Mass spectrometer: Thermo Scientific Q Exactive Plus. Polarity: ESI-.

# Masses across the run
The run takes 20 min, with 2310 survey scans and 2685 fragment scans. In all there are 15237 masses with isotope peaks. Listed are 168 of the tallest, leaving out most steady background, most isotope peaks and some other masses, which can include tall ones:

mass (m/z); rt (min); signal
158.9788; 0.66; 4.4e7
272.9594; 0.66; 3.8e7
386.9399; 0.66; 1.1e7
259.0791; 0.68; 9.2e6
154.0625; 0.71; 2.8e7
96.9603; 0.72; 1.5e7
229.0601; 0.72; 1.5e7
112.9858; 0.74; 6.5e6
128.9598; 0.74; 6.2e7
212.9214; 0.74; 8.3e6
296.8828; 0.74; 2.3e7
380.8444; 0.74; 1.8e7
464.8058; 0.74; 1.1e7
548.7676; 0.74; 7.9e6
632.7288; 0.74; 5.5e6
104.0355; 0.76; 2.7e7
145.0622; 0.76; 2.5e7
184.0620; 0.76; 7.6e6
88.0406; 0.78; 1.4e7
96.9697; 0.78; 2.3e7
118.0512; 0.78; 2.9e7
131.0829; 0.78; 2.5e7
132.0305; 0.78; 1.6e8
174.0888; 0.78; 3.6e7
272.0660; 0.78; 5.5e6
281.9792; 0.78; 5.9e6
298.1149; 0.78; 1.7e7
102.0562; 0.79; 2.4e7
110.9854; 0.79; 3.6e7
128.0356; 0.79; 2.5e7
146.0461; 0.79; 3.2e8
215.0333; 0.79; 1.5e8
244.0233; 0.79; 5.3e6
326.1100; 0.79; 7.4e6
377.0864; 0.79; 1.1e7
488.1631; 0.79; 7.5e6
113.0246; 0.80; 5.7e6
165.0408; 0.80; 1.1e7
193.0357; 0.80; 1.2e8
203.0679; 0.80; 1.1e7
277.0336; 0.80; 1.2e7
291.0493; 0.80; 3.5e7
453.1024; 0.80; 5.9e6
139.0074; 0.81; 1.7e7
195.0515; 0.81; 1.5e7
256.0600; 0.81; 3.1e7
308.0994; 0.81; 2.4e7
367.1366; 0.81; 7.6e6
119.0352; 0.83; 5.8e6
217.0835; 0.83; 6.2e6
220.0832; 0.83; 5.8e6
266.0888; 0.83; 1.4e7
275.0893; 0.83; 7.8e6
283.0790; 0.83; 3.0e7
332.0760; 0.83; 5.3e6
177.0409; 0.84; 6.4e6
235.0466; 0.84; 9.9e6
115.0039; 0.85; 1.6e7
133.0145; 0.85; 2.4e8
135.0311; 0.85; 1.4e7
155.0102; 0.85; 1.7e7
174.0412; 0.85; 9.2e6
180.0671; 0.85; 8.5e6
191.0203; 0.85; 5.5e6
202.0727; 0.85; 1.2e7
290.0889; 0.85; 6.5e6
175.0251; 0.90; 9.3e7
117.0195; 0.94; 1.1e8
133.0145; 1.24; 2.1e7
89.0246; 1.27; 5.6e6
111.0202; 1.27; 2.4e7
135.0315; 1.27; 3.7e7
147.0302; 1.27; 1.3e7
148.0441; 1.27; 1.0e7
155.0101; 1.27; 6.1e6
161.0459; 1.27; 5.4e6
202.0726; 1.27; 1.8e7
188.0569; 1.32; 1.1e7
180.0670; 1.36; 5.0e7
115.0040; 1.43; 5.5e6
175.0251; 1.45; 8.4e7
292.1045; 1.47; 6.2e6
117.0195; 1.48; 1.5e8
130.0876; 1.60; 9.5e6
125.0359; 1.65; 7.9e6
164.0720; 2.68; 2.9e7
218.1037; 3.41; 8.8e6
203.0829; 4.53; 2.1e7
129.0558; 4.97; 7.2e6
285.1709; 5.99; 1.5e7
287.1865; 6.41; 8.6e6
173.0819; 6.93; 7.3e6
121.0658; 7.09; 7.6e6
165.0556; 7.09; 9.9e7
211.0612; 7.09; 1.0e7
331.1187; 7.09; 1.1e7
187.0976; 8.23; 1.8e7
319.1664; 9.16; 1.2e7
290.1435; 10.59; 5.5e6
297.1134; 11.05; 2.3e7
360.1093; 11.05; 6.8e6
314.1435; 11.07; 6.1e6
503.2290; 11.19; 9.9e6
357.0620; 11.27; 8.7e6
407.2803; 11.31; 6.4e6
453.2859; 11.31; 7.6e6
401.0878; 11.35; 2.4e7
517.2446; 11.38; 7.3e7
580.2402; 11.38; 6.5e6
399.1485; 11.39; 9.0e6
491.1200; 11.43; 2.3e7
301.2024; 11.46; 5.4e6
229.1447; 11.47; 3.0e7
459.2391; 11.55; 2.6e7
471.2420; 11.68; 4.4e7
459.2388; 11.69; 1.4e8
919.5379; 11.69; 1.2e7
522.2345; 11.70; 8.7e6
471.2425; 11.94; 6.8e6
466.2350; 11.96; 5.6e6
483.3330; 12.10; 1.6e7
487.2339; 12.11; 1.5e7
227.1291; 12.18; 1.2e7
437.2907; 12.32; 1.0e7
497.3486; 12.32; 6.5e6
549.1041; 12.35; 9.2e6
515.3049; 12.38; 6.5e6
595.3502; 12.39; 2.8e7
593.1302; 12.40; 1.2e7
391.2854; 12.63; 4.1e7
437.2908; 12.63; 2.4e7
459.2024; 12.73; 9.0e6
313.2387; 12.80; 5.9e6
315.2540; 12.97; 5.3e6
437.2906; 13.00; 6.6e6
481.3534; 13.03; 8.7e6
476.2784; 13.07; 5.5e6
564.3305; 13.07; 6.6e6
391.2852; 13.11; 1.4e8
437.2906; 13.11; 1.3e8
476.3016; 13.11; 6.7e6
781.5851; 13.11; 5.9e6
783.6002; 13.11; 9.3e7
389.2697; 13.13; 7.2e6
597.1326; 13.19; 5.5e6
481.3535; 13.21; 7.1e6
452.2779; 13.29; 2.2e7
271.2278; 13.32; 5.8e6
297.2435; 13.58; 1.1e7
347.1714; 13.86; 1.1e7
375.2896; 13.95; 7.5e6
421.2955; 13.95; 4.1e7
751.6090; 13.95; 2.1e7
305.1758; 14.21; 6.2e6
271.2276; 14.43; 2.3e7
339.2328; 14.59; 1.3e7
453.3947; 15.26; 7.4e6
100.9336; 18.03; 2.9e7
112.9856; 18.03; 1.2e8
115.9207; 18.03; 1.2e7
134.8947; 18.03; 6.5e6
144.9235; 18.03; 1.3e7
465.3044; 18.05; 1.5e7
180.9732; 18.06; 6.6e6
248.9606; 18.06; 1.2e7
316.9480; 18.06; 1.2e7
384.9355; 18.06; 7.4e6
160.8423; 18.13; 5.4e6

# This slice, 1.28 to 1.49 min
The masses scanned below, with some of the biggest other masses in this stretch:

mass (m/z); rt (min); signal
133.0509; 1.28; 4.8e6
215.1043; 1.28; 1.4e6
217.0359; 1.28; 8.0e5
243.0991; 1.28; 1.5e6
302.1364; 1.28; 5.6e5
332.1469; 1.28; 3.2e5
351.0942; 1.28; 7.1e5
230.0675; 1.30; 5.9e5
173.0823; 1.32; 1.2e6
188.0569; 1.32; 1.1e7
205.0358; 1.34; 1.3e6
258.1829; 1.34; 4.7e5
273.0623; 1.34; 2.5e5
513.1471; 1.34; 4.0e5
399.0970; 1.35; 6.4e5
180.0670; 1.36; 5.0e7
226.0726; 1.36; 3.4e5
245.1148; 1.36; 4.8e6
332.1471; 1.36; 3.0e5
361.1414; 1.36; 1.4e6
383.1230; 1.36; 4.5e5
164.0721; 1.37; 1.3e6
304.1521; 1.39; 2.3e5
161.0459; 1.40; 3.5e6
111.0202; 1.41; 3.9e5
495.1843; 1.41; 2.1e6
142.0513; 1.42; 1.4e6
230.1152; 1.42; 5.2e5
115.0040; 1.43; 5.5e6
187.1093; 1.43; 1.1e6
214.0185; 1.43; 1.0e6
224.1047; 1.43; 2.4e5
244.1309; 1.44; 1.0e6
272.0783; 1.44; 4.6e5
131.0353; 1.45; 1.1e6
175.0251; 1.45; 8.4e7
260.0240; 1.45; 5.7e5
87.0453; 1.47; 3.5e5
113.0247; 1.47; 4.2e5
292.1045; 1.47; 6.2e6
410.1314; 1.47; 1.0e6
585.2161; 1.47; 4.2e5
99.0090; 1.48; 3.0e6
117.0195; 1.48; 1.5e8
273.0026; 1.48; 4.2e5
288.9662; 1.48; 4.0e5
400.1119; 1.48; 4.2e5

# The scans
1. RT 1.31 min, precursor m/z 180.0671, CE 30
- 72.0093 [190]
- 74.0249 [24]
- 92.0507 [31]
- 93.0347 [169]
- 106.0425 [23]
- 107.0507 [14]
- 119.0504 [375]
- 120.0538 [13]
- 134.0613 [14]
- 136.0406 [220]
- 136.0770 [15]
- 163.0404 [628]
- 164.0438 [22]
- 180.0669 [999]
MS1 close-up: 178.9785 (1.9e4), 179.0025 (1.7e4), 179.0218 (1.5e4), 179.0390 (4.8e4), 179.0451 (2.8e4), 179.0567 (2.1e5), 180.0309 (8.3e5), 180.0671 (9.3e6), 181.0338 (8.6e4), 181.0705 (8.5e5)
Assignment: [M-H]-, C9H11NO3, NC(Cc1ccc(O)cc1)C(=O)O, Tyrosine [level 2].
Peaks:
72.0093 = C2H2NO2-
74.0249 = C2H4NO2- glycinate
93.0347 = C6H5O- from *c1ccc(O)cc1
107.0507 = C7H7O- from *Cc1ccc(O)cc1
119.0504 = C8H7O-
134.0613 = C8H8NO-
136.0770 = C8H10NO-
163.0404 = C9H7O3-
180.0669 = C9H10NO3- (precursor)

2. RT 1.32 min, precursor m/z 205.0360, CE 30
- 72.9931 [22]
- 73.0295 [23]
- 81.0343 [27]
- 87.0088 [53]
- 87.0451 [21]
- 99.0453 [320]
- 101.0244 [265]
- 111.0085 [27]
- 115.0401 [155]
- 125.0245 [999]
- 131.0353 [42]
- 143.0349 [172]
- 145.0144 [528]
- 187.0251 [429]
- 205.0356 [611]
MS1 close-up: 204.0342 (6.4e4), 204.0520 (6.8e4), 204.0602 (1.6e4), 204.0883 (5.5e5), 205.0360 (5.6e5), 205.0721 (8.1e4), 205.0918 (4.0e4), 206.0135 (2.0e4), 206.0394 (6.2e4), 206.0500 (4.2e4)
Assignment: Ion formula C7H9O7-; adduct and structure open.
Peaks:
87.0088 = C3H3O3-
99.0453 = C5H7O2-
101.0244 = C4H5O3-
115.0401 = C5H7O3-
125.0245 = C6H5O3-
131.0353 = C5H7O4-
143.0349 = C6H7O4-
145.0144 = C5H5O5-
187.0251 = C7H7O6-
205.0356 = C7H9O7- (precursor)

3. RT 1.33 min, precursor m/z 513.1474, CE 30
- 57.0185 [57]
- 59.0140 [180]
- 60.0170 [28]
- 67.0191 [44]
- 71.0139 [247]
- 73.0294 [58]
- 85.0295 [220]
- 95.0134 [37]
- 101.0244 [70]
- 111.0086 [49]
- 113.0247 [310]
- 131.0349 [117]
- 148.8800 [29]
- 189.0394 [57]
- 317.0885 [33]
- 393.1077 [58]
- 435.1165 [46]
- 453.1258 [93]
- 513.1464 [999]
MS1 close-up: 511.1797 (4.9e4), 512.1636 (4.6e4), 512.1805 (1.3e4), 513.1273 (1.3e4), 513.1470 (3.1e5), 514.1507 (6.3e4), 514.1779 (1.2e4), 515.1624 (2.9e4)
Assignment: Ion formula C19H29O16-; adduct and structure open.
Peaks:
59.0140 = C2H3O2-
67.0191 = C4H3O-
71.0139 = C3H3O2-
73.0294 = C3H5O2-
85.0295 = C4H5O2-
95.0134 = C5H3O2-
101.0244 = C4H5O3-
111.0086 = C5H3O3-
113.0247 = C5H5O3-
131.0349 = C5H7O4-
189.0394 = C7H9O6-
317.0885 = C13H17O9-
435.1165 = C17H23O13-
453.1258 = C17H25O14-
513.1464 = C19H29O16- (precursor)

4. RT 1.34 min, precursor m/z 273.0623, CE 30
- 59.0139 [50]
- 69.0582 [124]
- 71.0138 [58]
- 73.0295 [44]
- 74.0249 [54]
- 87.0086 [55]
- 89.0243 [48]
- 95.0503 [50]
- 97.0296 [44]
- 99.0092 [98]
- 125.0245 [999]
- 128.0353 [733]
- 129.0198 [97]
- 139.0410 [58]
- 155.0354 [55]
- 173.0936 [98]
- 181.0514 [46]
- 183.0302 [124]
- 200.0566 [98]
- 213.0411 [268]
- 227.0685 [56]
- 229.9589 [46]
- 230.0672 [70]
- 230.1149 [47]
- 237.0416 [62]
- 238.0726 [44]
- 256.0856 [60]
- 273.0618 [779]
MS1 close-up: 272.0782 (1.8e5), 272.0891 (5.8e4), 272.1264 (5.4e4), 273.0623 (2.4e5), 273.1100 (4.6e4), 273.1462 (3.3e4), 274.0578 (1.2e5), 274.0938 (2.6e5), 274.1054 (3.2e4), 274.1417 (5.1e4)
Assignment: Best ion formula, uncertain: C11H13O8-. Another ion of the same compound would help confirm this.
Peaks:
59.0139 = C2H3O2-
71.0138 = C3H3O2-
73.0295 = C3H5O2-
87.0086 = C3H3O3-
89.0243 = C3H5O3-
95.0503 = C6H7O-
97.0296 = C5H5O2-
99.0092 = C4H3O3-
125.0245 = C6H5O3-
129.0198 = C5H5O4-
139.0410 = C7H7O3-
155.0354 = C7H7O4-
181.0514 = C9H9O4-
183.0302 = C8H7O5-
213.0411 = C9H9O6-
237.0416 = C11H9O6-
273.0618 = C11H13O8- (precursor)

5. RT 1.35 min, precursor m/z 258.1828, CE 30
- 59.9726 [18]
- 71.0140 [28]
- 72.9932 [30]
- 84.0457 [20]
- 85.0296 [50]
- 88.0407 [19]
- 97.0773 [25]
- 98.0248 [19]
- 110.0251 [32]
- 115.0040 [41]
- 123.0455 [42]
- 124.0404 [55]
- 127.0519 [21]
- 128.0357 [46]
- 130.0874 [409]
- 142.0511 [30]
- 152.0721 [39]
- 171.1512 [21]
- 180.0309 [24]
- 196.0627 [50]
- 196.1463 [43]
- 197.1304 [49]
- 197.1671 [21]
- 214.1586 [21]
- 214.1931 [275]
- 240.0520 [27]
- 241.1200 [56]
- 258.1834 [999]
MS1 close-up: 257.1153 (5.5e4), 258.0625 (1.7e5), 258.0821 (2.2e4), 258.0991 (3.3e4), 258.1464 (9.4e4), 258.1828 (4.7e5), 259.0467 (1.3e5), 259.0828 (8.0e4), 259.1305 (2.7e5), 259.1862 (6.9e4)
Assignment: Tentatively H-Lys-Leu-OH, CC(C)CC(NC(=O)C(N)CCCCN)C(=O)O or a related isomer (C12H25N3O3, [M-H]-).
Structure candidates for C12H25N3O3 [M-H]-, most likely first:
H-Lys-Leu-OH, CC(C)CC(NC(=O)C(N)CCCCN)C(=O)O 31%
Lysyl-Isoleucine, CCC(C)C(NC(=O)C(N)CCCCN)C(=O)O 10%
other 59%
Peaks:
71.0140 = C3H3O2-
72.9932 = C2HO3-
84.0457 = C4H6NO-
85.0296 = C4H5O2-
88.0407 = C3H6NO2-
97.0773 = C5H9N2-
98.0248 = C4H4NO2-
110.0251 = C5H4NO2-
123.0455 = C7H7O2-
124.0404 = C6H6NO2-
127.0519 = C5H7N2O2-
128.0357 = C5H6NO3-
130.0874 = C6H12NO2-
142.0511 = C6H8NO3-
171.1512 = C9H19N2O-
196.1463 = C10H18N3O-
197.1304 = C10H17N2O2-
214.1931 = C11H24N3O-
258.1834 = C12H24N3O3- (precursor)

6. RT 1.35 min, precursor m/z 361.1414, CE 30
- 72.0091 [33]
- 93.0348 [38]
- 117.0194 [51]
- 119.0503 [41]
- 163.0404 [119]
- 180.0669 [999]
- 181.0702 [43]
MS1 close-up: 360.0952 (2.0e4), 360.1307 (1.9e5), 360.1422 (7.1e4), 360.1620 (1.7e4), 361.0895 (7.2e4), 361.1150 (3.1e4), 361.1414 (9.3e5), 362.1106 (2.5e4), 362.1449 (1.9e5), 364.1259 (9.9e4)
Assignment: Appears at about the same time as scan 1, and together they fit one molecule, C9H11NO3, as [M-H]- there and [2M-H]- here. So this ion is probably C18H21N2O6-.
Peaks:
117.0194 = C4H5O4-
119.0503 = C8H7O-
163.0404 = C9H7O3-
180.0669 = C9H10NO3-

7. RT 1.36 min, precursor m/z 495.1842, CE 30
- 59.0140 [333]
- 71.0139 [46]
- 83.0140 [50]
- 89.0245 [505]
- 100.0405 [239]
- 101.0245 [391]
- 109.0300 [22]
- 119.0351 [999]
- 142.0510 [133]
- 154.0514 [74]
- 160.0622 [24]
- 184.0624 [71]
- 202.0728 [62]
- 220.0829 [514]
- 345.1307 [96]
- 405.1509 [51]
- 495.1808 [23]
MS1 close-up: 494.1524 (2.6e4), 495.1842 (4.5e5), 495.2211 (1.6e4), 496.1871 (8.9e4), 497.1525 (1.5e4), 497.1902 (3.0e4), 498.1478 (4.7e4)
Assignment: Ion formula C19H31N2O13-; adduct and structure open.
Peaks:
59.0140 = C2H3O2-
71.0139 = C3H3O2-
83.0140 = C4H3O2-
89.0245 = C3H5O3-
100.0405 = C4H6NO2-
101.0245 = C4H5O3-
119.0351 = C4H7O4-
142.0510 = C6H8NO3-
154.0514 = C7H8NO3-
184.0624 = C8H10NO4-
202.0728 = C8H12NO5-
220.0829 = C8H14NO6-
345.1307 = C14H21N2O8-
405.1509 = C16H25N2O10-
495.1808 = C19H31N2O13- (precursor)

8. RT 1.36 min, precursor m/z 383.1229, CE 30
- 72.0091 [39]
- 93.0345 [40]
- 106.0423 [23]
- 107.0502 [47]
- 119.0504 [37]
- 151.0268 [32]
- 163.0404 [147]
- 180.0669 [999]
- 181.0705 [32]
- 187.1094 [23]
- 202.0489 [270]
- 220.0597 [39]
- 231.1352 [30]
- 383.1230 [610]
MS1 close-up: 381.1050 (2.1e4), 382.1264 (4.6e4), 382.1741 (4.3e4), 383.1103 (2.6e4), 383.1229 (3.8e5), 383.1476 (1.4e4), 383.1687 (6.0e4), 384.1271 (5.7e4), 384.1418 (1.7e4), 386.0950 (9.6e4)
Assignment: Elutes with scan 1, and together they fit one molecule, C9H11NO3, as [M-H]- there and [2M+Na-2H]- here. That would make the ion C18H20N2NaO6-.
Peaks:
107.0502 = C7H7O-
163.0404 = C9H7O3-
180.0669 = C9H10NO3-
202.0489 = C9H9NNaO3-
383.1230 = C18H20N2NaO6- (precursor)

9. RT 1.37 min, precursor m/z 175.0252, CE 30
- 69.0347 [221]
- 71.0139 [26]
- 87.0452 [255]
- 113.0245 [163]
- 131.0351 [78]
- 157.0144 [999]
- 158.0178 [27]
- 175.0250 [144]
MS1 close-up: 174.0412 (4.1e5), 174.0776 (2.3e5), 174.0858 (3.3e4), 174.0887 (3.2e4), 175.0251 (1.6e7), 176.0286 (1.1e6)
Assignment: Level 2: Tricarballylic acid | C6H8O6 | [M-H]- | O=C(O)CC(CC(=O)O)C(=O)O.
Peaks:
69.0347 = C4H5O-
71.0139 = C3H3O2-
87.0452 = C4H7O2-
113.0245 = C5H5O3-
131.0351 = C5H7O4-
157.0144 = C6H5O5-
175.0250 = C6H7O6- (precursor)

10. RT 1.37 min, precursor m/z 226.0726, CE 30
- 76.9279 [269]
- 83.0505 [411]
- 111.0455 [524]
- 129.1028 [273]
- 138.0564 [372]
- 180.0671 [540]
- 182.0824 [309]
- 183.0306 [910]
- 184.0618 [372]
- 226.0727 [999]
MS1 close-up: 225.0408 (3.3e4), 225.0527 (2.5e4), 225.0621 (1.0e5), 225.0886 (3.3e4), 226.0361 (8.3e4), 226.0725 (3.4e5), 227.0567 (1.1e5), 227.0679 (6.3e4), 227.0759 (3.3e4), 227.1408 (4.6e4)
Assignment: Comes out with scan 1, and together they fit one molecule, C9H11NO3, as [M-H]- there and [M+HCOO]- here. That would make the ion C10H12NO5-.
Peaks:
83.0505 = C5H7O-
111.0455 = C6H7O2-
138.0564 = C7H8NO2-
180.0671 = C9H10NO3-
182.0824 = C9H12NO3-
183.0306 = C8H7O5-
184.0618 = C8H10NO4-
226.0727 = C10H12NO5- (precursor)

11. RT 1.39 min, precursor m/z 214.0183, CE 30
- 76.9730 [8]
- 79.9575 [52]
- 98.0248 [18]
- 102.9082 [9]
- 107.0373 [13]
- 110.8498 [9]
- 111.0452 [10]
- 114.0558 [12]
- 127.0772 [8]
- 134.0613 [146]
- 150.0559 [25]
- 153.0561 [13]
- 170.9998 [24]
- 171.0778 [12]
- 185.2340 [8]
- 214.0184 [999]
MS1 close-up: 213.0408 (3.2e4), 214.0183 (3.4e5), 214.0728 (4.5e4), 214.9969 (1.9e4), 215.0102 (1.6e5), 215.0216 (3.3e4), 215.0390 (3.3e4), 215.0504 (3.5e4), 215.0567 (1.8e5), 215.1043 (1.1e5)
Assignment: C8H8NO4S-; most likely C8H9NO4S as [M-H]-. No structure assigned.
Structure candidates for C8H9NO4S [M-H]-, most likely first:
4-acetamidobenzenesulfonic acid, CC(=O)Nc1ccc(S(=O)(=O)O)cc1 46%
5-acetyl-2-aminobenzenesulfonic acid, CC(=O)c1ccc(N)c(S(=O)(=O)O)c1 10%
(4-acetylphenyl)sulfamic acid, CC(=O)c1ccc(NS(=O)(=O)O)cc1 7%
3-acetyl-4-aminobenzenesulfonic acid, CC(=O)c1cc(S(=O)(=O)O)ccc1N 4%
4-acetyl-2-aminobenzenesulfonic acid, CC(=O)c1ccc(S(=O)(=O)O)c(N)c1 4%
other 29%
Peaks:
98.0248 = C4H4NO2-
111.0452 = C6H7O2-
114.0558 = C5H8NO2-
134.0613 = C8H8NO-
150.0559 = C8H8NO2-
170.9998 = C6H5NO3S-•
214.0184 = C8H8NO4S- (precursor)

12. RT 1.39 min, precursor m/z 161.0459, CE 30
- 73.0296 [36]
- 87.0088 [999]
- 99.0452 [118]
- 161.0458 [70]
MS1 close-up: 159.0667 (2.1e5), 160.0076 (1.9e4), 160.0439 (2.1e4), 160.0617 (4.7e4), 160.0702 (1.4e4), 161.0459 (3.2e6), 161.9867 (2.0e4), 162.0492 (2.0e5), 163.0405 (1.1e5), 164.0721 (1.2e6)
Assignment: Ion formula C6H9O5-; adduct and structure open.
Peaks:
87.0088 = C3H3O3-
99.0452 = C5H7O2-
161.0458 = C6H9O5- (precursor)

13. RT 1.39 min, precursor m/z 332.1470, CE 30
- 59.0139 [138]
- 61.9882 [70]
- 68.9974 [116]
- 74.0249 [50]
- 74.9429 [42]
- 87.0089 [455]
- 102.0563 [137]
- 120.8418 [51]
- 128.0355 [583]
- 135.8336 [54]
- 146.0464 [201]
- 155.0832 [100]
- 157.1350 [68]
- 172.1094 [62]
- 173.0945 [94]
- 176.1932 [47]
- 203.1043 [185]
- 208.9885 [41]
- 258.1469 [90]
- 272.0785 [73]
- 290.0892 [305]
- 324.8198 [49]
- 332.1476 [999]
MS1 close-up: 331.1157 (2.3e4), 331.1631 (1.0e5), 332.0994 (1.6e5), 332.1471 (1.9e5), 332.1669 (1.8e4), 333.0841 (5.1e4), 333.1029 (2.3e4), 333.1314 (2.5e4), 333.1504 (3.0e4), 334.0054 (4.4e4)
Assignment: Ion formula C13H22N3O7-; adduct and structure open. This scan alone may not settle the call.
Peaks:
59.0139 = C2H3O2-
68.9974 = C3HO2-
74.0249 = C2H4NO2-
87.0089 = C3H3O3-
102.0563 = C4H8NO2-
128.0355 = C5H6NO3-
146.0464 = C5H8NO4-
155.0832 = C7H11N2O2-
157.1350 = C8H17N2O-
172.1094 = C7H14N3O2-
203.1043 = C8H15N2O4-
272.0785 = C11H14NO7-
332.1476 = C13H22N3O7- (precursor)

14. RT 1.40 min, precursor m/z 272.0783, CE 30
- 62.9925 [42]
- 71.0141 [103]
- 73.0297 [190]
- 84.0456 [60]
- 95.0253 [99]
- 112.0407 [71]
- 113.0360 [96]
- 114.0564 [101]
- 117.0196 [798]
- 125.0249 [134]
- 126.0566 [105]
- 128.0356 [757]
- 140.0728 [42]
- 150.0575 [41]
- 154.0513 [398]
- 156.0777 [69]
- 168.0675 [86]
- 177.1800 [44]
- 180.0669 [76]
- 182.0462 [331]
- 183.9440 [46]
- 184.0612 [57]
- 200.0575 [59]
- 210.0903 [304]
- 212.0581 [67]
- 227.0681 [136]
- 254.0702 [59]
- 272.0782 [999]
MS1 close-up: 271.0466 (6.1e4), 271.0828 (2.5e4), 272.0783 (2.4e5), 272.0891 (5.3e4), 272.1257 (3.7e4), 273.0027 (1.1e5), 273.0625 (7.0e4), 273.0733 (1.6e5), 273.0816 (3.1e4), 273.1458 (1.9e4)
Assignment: Ion formula C11H14NO7-; adduct and structure open.
Peaks:
71.0141 = C3H3O2-
73.0297 = C3H5O2-
84.0456 = C4H6NO-
112.0407 = C5H6NO2-
114.0564 = C5H8NO2-
117.0196 = C4H5O4-
125.0249 = C6H5O3-
126.0566 = C6H8NO2-
128.0356 = C5H6NO3-
154.0513 = C7H8NO3-
168.0675 = C8H10NO3-
180.0669 = C9H10NO3-
182.0462 = C8H8NO4-
184.0612 = C8H10NO4-
272.0782 = C11H14NO7- (precursor)

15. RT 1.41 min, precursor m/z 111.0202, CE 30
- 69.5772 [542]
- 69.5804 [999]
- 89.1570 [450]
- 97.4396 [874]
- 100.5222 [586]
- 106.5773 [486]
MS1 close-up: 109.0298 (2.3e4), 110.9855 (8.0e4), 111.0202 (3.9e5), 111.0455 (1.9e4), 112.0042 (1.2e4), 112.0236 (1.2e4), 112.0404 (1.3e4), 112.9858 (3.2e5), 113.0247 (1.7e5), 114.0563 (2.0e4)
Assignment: Best ion formula, uncertain: C4H3N2O2-. Another ion of the same compound would help confirm this. Much of the strong signal is not assigned to this ion.

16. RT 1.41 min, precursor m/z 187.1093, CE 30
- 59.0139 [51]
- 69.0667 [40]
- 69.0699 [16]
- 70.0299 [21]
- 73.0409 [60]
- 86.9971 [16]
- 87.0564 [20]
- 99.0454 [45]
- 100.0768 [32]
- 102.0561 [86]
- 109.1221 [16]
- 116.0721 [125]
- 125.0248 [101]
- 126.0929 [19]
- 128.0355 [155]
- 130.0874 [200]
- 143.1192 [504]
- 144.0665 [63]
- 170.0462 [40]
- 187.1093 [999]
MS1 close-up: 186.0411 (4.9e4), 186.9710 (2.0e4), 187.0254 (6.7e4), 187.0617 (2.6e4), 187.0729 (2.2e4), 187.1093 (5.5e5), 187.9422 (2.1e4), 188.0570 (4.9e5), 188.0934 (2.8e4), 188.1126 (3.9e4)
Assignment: C8H15N2O3-; most likely C8H16N2O3 as [M-H]-. No structure assigned.
Structure candidates for C8H16N2O3 [M-H]-, most likely first:
Gly-Leu, CC(C)CC(NC(=O)CN)C(=O)O 29%
Gly-Ile, CCC(C)C(NC(=O)CN)C(=O)O 11%
Ala-Val, CC(N)C(=O)NC(C(=O)O)C(C)C 4%
other 56%
Peaks:
59.0139 = C2H3O2-
70.0299 = C3H4NO-
73.0409 = C2H5N2O-
99.0454 = C5H7O2-
100.0768 = C5H10NO-
102.0561 = C4H8NO2-
116.0721 = C5H10NO2-
128.0355 = C5H6NO3-
130.0874 = C6H12NO2-
143.1192 = C7H15N2O-
144.0665 = C6H10NO3-
187.1093 = C8H15N2O3- (precursor)

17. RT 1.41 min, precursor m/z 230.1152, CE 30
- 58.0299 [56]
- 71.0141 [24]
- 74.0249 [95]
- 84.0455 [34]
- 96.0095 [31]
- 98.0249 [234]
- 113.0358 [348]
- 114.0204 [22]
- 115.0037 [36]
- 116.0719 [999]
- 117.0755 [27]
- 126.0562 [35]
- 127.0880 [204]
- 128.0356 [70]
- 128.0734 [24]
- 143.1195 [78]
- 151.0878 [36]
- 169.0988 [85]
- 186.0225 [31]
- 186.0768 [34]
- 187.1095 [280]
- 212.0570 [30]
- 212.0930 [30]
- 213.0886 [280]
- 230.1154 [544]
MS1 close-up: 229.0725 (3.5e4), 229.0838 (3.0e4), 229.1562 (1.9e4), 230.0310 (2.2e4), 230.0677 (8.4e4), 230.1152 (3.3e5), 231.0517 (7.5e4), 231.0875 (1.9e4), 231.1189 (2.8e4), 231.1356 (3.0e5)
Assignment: C9H16N3O4-; most likely C9H17N3O4 as [M-H]-. No structure assigned.
Structure candidates for C9H17N3O4 [M-H]-, most likely first:
Asn-Val, CC(C)C(NC(=O)C(N)CC(N)=O)C(=O)O 44%
other 56%
Peaks:
58.0299 = C2H4NO-
74.0249 = C2H4NO2-
98.0249 = C4H4NO2-
113.0358 = C4H5N2O2-
116.0719 = C5H10NO2-
127.0880 = C6H11N2O-
128.0356 = C5H6NO3-
143.1195 = C7H15N2O-
169.0988 = C8H13N2O2-
187.1095 = C8H15N2O3-
213.0886 = C9H13N2O4-
230.1154 = C9H16N3O4- (precursor)

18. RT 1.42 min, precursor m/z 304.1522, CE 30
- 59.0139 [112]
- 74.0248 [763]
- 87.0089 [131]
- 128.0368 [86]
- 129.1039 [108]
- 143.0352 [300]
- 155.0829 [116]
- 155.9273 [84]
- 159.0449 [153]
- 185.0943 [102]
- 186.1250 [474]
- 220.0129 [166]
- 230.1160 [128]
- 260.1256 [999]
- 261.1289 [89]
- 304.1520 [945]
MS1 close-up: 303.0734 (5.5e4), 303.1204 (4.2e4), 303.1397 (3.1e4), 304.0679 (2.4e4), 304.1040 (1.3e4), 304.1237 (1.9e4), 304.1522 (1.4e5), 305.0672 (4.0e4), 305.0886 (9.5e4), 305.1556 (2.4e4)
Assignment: Ion formula C12H22N3O6-; adduct and structure open.
Peaks:
59.0139 = C2H3O2-
74.0248 = C2H4NO2-
87.0089 = C3H3O3-
129.1039 = C6H13N2O-
143.0352 = C6H7O4-
155.0829 = C7H11N2O2-
159.0449 = C10H7O2-
186.1250 = C8H16N3O2-
260.1256 = C10H18N3O5-
304.1520 = C12H22N3O6- (precursor)

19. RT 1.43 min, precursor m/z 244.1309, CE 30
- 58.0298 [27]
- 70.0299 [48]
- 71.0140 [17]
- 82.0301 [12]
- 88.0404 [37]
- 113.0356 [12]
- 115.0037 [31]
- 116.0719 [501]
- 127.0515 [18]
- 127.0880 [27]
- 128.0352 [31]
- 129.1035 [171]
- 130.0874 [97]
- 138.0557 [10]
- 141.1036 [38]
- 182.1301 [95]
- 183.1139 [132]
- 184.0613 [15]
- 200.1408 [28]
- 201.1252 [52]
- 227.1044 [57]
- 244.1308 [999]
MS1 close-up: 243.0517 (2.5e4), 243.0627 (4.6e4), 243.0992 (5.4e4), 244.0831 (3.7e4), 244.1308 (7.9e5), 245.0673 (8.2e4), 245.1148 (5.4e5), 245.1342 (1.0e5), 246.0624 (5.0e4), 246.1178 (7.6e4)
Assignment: Ion formula C10H18N3O4-; adduct and structure open.
Peaks:
58.0298 = C2H4NO-
70.0299 = C3H4NO-
88.0404 = C3H6NO2-
115.0037 = C4H3O4-
116.0719 = C5H10NO2-
127.0880 = C6H11N2O-
128.0352 = C5H6NO3-
129.1035 = C6H13N2O-
130.0874 = C6H12NO2-
141.1036 = C7H13N2O-
182.1301 = C9H16N3O-
183.1139 = C9H15N2O2-
200.1408 = C9H18N3O2-
201.1252 = C9H17N2O3-
227.1044 = C10H15N2O4-
244.1308 = C10H18N3O4- (precursor)

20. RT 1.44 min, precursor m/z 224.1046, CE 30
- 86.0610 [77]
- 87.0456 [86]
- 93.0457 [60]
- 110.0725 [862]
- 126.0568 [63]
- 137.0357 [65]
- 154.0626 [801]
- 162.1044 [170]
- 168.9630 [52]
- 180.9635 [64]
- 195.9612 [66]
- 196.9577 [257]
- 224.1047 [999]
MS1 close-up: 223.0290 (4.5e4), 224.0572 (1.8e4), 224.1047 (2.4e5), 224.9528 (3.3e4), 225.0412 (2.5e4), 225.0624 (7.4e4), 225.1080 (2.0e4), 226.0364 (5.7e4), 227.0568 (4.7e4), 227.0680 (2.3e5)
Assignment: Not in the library, but it fragments like N-Acetylhistidine (CC(=O)NC(Cc1cnc[nH]1)C(=O)O) offset by +28.0313 = +C2H4. That gives C10H15N3O3 ([M-H]-). Treat the relationship as a lead only.
Peaks:
86.0610 = C4H8NO-
87.0456 = C4H7O2-
93.0457 = C5H5N2-
110.0725 = C5H8N3-
126.0568 = C6H8NO2-
137.0357 = C6H5N2O2-
154.0626 = C6H8N3O2-
162.1044 = C9H12N3-
224.1047 = C10H14N3O3- (precursor)

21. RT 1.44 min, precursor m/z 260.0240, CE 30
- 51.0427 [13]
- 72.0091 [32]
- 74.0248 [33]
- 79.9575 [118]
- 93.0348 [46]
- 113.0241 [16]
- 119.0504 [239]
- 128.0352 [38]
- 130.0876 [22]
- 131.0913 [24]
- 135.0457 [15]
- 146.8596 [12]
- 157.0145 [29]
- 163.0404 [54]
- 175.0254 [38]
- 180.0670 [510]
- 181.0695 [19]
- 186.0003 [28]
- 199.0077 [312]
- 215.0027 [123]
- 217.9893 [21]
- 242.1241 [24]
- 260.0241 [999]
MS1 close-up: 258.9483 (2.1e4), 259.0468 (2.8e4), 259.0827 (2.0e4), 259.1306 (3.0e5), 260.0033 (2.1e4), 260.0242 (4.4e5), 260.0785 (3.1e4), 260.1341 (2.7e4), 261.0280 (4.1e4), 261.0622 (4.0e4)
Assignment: Elutes with scan 11, and the two masses fit one molecule, C8H9NO4S, as [M-H]- there and [M+HCOO]- here. So this ion is probably C9H10NO6S-.
Peaks:
72.0091 = C2H2NO2-
74.0248 = C2H4NO2-
93.0348 = C6H5O-
119.0504 = C8H7O-
128.0352 = C5H6NO3-
157.0145 = C6H5O5-
163.0404 = C9H7O3-
175.0254 = C6H7O6-
180.0670 = C9H10NO3-
199.0077 = C8H7O4S-
215.0027 = C8H7O5S-
260.0241 = C9H10NO6S- (precursor)

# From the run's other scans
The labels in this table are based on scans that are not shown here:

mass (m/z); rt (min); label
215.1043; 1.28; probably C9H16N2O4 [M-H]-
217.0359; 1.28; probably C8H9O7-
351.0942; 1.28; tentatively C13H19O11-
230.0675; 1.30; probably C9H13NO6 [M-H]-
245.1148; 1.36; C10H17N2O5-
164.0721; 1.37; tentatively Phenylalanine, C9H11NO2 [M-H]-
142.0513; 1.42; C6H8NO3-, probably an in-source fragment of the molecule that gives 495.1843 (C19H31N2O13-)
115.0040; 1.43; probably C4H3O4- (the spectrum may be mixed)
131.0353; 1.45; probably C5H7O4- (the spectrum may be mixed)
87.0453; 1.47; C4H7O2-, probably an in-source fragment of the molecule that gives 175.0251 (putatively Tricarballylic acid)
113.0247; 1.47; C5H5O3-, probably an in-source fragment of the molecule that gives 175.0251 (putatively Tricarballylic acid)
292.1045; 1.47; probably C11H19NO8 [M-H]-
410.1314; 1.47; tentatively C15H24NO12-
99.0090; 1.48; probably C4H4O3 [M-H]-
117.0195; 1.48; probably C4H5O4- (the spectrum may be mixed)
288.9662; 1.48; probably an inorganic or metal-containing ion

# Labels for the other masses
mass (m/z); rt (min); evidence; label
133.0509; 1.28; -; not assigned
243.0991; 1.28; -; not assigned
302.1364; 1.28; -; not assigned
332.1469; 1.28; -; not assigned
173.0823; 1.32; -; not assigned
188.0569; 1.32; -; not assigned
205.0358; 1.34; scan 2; C7H9O7-
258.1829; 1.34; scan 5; tentatively H-Lys-Leu-OH or an isomer, C12H25N3O3 [M-H]-
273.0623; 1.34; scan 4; tentatively C11H13O8-
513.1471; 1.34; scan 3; C19H29O16-
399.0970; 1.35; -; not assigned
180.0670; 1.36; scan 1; putatively Tyrosine, C9H11NO3 [M-H]-
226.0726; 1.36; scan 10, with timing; probably [M+HCOO]- of the molecule that gives 180.0670 (putatively Tyrosine)
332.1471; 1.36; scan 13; probably C13H22N3O7-
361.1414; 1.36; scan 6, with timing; probably [2M-H]- of the molecule that gives 180.0670 (putatively Tyrosine)
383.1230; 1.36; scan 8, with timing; probably [2M+Na-2H]- of the molecule that gives 180.0670 (putatively Tyrosine)
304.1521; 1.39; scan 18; C12H22N3O6-
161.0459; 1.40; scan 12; C6H9O5-
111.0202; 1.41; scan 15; tentatively C4H3N2O2- (the spectrum may be mixed)
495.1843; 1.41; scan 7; C19H31N2O13-
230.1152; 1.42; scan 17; probably C9H17N3O4 [M-H]-
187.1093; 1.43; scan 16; probably C8H16N2O3 [M-H]-
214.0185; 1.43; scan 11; probably C8H9NO4S [M-H]-
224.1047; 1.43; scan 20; probably C10H15N3O3 [M-H]-
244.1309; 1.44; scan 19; C10H18N3O4-
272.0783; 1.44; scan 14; C11H14NO7-
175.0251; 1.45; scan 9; putatively Tricarballylic acid, C6H8O6 [M-H]-
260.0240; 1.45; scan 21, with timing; probably [M+HCOO]- of the molecule that gives 214.0185 (C8H9NO4S)
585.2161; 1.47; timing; probably [2M-H]- of the molecule that gives 292.1045 (C11H19NO8)
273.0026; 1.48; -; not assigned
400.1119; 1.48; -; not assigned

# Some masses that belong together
- At 1.36 min, 4 masses probably come from one molecule, putatively Tyrosine (C9H11NO3): 180.0670 [M-H]-, 226.0726 [M+HCOO]-, 361.1414 [2M-H]- and 383.1230 [2M+Na-2H]-.
- At 1.43 min, 2 masses probably come from one molecule, C8H9NO4S: 214.0185 [M-H]- and 260.0240 [M+HCOO]-.
- At 1.45 min, 3 masses probably come from one molecule, putatively Tricarballylic acid (C6H8O6): 175.0251 [M-H]-, 87.0453 fragment and 113.0247 fragment.
- At 1.47 min, 2 masses probably come from one molecule, C11H19NO8: 292.1045 [M-H]- and 585.2161 [2M-H]-.